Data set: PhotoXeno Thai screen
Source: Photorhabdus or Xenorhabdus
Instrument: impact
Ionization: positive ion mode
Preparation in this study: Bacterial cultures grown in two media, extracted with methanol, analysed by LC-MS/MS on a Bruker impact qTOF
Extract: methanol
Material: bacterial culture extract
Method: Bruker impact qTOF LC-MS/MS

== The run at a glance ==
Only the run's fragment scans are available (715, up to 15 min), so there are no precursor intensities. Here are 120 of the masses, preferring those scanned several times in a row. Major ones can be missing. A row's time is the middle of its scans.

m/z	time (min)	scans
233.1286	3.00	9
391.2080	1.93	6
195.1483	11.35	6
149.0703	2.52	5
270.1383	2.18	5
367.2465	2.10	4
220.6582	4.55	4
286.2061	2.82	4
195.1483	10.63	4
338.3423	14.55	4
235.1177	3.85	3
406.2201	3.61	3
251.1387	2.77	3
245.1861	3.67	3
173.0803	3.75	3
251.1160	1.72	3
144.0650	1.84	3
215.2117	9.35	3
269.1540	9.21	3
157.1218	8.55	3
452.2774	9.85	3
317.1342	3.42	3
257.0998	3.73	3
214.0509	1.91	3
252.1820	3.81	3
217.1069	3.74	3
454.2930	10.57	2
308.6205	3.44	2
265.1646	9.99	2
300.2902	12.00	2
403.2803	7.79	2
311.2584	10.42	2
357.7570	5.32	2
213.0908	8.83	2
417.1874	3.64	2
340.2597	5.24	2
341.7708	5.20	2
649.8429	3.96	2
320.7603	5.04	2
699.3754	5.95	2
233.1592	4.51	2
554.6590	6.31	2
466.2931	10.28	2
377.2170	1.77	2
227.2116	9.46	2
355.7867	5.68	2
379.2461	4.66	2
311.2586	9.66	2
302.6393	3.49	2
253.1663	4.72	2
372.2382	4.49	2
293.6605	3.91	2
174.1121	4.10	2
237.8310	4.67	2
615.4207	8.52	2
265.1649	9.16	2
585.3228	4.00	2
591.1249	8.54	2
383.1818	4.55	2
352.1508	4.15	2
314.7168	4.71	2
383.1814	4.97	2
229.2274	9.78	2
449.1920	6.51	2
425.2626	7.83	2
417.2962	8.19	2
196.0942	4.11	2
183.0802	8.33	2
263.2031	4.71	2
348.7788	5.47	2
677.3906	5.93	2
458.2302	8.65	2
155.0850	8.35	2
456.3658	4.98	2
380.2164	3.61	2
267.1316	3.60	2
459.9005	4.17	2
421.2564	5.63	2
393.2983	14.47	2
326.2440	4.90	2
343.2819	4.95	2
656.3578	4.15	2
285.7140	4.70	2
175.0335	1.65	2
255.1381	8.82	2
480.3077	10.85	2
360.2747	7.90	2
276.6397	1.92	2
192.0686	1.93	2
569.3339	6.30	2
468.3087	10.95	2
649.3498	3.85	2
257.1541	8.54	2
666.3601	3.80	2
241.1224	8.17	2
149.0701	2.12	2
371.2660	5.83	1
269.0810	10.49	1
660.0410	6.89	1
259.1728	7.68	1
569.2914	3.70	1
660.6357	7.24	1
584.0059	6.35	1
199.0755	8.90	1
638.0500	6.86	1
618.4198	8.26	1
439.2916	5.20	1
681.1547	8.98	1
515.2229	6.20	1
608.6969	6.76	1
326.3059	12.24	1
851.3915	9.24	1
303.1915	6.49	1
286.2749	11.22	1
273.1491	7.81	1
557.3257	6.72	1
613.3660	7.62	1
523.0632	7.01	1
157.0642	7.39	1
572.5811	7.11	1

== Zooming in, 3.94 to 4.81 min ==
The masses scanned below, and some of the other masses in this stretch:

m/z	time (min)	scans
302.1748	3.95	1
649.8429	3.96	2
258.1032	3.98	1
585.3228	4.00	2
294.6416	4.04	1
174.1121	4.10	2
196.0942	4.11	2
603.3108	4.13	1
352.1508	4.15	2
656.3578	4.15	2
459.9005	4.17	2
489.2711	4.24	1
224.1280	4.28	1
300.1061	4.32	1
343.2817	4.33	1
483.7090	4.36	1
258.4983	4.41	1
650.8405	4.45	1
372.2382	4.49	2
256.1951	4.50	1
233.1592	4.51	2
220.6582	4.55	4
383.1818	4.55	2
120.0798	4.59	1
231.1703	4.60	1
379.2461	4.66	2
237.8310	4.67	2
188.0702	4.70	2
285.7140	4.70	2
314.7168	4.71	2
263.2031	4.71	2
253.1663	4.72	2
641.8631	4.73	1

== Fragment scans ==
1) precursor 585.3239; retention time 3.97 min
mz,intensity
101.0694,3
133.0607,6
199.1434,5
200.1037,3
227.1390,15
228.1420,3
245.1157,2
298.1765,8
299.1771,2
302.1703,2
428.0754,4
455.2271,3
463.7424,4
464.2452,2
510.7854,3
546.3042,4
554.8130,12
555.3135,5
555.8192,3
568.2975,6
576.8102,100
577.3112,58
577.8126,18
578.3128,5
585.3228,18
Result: Ion formula probably C26H45N6O9+. This scan alone may not settle the call. Much of the strong signal is not assigned to this ion.

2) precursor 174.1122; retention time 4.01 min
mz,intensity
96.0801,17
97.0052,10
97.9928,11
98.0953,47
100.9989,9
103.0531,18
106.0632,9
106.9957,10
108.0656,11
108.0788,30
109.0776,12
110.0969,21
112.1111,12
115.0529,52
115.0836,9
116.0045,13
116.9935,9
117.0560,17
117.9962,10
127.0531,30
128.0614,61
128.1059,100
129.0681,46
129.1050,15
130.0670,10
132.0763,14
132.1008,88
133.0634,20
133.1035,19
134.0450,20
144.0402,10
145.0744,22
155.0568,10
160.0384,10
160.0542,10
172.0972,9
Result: Likely formula C8H15NO3 ([M+H]+, ion C8H16NO3+).

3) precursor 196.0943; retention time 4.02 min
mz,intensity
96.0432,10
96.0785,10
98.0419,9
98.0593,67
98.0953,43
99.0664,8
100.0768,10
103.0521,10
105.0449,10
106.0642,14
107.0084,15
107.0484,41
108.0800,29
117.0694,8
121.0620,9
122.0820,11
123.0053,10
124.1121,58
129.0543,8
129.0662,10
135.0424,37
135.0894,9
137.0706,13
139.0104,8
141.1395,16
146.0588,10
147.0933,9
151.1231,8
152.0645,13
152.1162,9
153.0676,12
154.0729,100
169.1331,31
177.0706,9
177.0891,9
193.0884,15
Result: Appears at about the same time as scan 2, and together they fit one molecule, C8H15NO3, as [M+H]+ there and [M+Na]+ here. So this ion is probably C8H15NNaO3+.
Peaks: 135.0424 C6H8NaO2+ (loss of C2H7NO); 129.0543 C6H9O3+ (loss of C2H6NNa); 123.0053 C4H4NaO3+ (loss of C4H11N); 122.0820 C4H12NO3+ (loss of C4H3Na); 121.0620 C6H10NaO+ (loss of C2H5NO2); 108.0800 C7H10N+; 107.0484 C7H7O+; 107.0084 C4H4NaO2+ (loss of C4H11NO); 106.0642 C7H8N+; 100.0768 C5H10NO+ (loss of C3H5NaO2); 98.0953 C6H12N+ (loss of C2H3NaO3); 98.0593 C5H8NO+ (loss of C3H7NaO2)

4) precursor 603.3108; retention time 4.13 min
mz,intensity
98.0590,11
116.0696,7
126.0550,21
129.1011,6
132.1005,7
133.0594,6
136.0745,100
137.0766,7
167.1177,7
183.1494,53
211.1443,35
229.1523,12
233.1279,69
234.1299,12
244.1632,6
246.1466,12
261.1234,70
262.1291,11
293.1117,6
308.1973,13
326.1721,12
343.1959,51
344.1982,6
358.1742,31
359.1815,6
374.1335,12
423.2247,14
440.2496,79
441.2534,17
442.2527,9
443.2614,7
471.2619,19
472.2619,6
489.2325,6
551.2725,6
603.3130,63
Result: Likely formula C29H42N6O8 ([M+H]+, ion C29H43N6O8+). Estimated probability 0.98. Likely class: Polypeptides.
Peaks: 603.3130 precursor; 489.2325 C24H33N4O7+; 374.1335 C18H20N3O6+; 246.1466 C15H20NO2+; 244.1632 C11H22N3O3+; 233.1279 C13H17N2O2+; 229.1523 C11H21N2O3+; 211.1443 C11H19N2O2+; 183.1494 C10H19N2O+; 167.1177 C9H15N2O+; 136.0745 C8H10NO+; 133.0594 C4H9N2O3+; 132.1005 C6H14NO2+; 129.1011 C6H13N2O+; 126.0550 C6H8NO2+; 116.0696 C5H10NO2+; 98.0590 C5H8NO+

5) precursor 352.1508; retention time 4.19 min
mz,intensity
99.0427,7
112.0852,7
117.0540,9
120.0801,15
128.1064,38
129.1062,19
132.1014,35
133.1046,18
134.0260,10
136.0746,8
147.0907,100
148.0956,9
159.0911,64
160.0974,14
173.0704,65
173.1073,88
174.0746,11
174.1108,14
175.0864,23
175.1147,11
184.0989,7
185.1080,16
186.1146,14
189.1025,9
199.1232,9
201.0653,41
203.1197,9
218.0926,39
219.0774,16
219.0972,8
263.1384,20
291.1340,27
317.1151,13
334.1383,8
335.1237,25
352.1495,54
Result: Tentatively Cc1cc2nc(C(N)=O)c(=O)n(CC(O)C(O)C(O)CO)c2cc1C (C16H21N3O6, [M+H]+). Estimated probability 0.60.
Peaks: 352.1495 precursor; 335.1237 C16H19N2O6+ (loss of NH3); 334.1383 C16H20N3O5+ (loss of H2O); 317.1151 C16H17N2O5+ (loss of H2O + NH3); 291.1340 C15H19N2O4+ (loss of CH3NO2); 263.1384 C14H19N2O3+ (loss of C2H3NO3); 201.0653 C11H9N2O2+; 199.1232 C13H15N2+; 189.1025 C11H13N2O+; 185.1080 C12H13N2+; 175.0864 C10H11N2O+; 173.1073 C11H13N2+; 173.0704 C10H9N2O+; 159.0911 C10H11N2+; 147.0907 C9H11N2+; 136.0746 C8H10NO+; 132.1014 C6H14NO2+; 128.1064 C7H14NO+; 120.0801 C8H10N+; 117.0540 C5H9O3+; 112.0852 C5H10N3+; 99.0427 C5H7O2+
Chance of each structure for C16H21N3O6 [M+H]+: Cc1cc2nc(C(N)=O)c(=O)n(CC(O)C(O)C(O)CO)c2cc1C: 60%; Cc1ccc2nc(C(N)=O)c(=O)n(CC(O)C(O)C(O)CO)c2c1C: 8%; none of these: 32%

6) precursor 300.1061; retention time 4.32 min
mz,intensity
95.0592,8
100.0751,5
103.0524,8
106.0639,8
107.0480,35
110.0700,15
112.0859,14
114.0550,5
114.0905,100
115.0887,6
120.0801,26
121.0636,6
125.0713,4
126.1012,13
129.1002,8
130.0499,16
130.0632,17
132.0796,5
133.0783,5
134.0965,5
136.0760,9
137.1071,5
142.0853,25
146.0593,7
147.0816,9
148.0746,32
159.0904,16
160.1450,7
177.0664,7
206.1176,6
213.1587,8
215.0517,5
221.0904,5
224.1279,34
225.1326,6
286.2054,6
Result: Neutral losses: C2H8NO4P to 159.0904. Fragments with one fitting formula: 137.1071 C8H13N2+.

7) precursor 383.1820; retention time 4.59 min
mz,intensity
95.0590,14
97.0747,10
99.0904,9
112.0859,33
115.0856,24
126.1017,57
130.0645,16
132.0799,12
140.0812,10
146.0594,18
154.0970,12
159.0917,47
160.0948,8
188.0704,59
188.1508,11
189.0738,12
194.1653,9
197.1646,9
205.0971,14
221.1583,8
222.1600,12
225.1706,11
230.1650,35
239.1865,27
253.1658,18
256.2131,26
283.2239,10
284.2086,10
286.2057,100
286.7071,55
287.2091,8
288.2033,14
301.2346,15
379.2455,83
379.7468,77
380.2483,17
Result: Fragments with one fitting formula: 115.0856 C5H11N2O+, 99.0904 C5H11N2+.

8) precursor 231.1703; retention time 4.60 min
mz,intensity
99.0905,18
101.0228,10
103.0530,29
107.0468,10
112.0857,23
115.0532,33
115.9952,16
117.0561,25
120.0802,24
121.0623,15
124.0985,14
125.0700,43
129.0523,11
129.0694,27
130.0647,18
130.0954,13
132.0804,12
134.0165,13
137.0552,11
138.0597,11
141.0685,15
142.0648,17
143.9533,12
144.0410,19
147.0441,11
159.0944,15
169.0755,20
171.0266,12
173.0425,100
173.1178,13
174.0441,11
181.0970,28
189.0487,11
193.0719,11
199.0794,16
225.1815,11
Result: Fragments with one fitting formula: 99.0905 C5H11N2+.

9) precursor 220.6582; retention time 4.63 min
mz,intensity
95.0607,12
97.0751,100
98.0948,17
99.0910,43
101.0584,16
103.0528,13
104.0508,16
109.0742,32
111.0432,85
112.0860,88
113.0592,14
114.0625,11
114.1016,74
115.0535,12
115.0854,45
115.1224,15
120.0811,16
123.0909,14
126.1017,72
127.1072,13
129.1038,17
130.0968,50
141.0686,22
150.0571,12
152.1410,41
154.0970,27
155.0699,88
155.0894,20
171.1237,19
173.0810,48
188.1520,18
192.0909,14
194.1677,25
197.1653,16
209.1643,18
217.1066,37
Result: Unassigned.

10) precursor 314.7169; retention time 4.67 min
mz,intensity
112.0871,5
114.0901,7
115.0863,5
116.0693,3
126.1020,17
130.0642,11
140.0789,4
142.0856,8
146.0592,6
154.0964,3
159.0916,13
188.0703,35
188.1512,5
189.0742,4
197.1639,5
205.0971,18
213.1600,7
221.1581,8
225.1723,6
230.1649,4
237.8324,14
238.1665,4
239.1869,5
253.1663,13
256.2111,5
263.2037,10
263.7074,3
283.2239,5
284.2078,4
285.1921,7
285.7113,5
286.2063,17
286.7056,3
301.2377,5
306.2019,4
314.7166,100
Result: No confident match or formula.

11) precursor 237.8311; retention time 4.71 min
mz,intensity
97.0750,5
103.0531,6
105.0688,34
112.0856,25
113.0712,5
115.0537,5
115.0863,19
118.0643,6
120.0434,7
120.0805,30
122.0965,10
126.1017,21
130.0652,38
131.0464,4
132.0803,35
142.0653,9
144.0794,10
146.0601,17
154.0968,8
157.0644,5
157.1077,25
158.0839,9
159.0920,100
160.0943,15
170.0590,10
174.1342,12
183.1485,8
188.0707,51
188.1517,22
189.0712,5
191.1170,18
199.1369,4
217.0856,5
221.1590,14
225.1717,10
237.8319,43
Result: No confident match or formula.

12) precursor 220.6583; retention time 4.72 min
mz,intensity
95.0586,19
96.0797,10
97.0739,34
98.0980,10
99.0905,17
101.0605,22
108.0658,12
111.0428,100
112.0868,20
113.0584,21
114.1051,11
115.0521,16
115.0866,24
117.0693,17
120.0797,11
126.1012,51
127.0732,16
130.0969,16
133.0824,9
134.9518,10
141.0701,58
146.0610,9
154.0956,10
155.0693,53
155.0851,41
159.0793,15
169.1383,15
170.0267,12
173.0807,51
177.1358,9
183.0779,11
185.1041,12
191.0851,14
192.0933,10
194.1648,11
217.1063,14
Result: No annotation.

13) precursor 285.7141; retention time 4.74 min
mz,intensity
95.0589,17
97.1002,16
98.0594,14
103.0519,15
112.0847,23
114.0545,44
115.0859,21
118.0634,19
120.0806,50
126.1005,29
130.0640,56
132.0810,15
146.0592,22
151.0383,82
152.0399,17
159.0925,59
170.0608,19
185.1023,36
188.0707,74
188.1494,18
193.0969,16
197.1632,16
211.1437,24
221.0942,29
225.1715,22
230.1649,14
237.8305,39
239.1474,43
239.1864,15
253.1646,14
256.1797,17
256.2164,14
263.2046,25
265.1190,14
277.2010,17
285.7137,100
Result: Not annotated.

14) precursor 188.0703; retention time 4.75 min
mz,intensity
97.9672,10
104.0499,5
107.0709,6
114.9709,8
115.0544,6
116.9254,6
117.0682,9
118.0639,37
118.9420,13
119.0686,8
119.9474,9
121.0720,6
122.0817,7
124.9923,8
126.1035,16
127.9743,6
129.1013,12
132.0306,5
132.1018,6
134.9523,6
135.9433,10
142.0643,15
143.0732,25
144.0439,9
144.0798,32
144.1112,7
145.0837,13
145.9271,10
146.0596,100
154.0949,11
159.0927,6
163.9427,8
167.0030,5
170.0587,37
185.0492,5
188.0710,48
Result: Composition C11H10NO2+; not identified further. Estimated probability 0.99.
Peaks: 188.0710 precursor; 170.0587 C11H8NO+ (loss of H2O); 146.0596 C9H8NO+ (loss of C2H2O); 144.0798 C10H10N+ (loss of CO2); 144.0439 C9H6NO+ (loss of C2H4O); 142.0643 C10H8N+ (loss of CH2O2); 118.0639 C8H8N+ (loss of C3H2O2); 117.0682 C9H9+ (loss of C2HNO2); 115.0544 C9H7+ (loss of C2H3NO2); 104.0499 C7H6N+ (loss of C4H4O2)

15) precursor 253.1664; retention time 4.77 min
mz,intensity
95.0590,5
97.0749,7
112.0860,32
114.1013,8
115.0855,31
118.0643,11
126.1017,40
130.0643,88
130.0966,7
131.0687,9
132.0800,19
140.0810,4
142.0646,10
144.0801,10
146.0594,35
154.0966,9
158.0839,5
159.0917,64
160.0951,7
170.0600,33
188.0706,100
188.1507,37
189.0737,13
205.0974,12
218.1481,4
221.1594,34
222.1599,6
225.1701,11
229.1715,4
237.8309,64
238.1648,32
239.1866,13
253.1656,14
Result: Neutral losses: CO to 225.1701. Fragments with one fitting formula: 115.0855 C5H11N2O+.

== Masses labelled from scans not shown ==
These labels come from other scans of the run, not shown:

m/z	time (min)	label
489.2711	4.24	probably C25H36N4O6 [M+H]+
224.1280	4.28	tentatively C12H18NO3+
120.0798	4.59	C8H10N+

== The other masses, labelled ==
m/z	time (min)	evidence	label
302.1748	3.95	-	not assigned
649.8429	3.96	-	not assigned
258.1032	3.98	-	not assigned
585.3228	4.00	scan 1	tentatively C26H45N6O9+ (the spectrum may be mixed)
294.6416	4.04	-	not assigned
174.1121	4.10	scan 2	probably C8H15NO3 [M+H]+
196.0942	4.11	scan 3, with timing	probably [M+Na]+ of the molecule that gives 174.1121 (C8H15NO3)
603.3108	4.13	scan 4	probably C29H42N6O8 [M+H]+
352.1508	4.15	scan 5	tentatively Cc1cc2nc(C(N)=O)c(=O)n(CC(O)C(O)C(O)CO)c2cc1C, C16H21N3O6 [M+H]+
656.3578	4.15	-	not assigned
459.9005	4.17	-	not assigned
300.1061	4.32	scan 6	not assigned
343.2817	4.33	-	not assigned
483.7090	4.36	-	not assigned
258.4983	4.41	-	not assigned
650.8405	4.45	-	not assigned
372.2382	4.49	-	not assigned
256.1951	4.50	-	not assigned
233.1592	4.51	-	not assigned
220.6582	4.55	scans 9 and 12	not assigned
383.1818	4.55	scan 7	not assigned
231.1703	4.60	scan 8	not assigned
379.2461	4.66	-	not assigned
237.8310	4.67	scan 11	not assigned
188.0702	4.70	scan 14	C11H10NO2+
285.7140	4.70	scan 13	not assigned
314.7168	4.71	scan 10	not assigned
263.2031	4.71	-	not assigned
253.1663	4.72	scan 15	not assigned
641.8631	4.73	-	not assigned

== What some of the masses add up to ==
- At 4.10 min, 2 masses probably come from one molecule, C8H15NO3: 174.1121 [M+H]+ and 196.0942 [M+Na]+.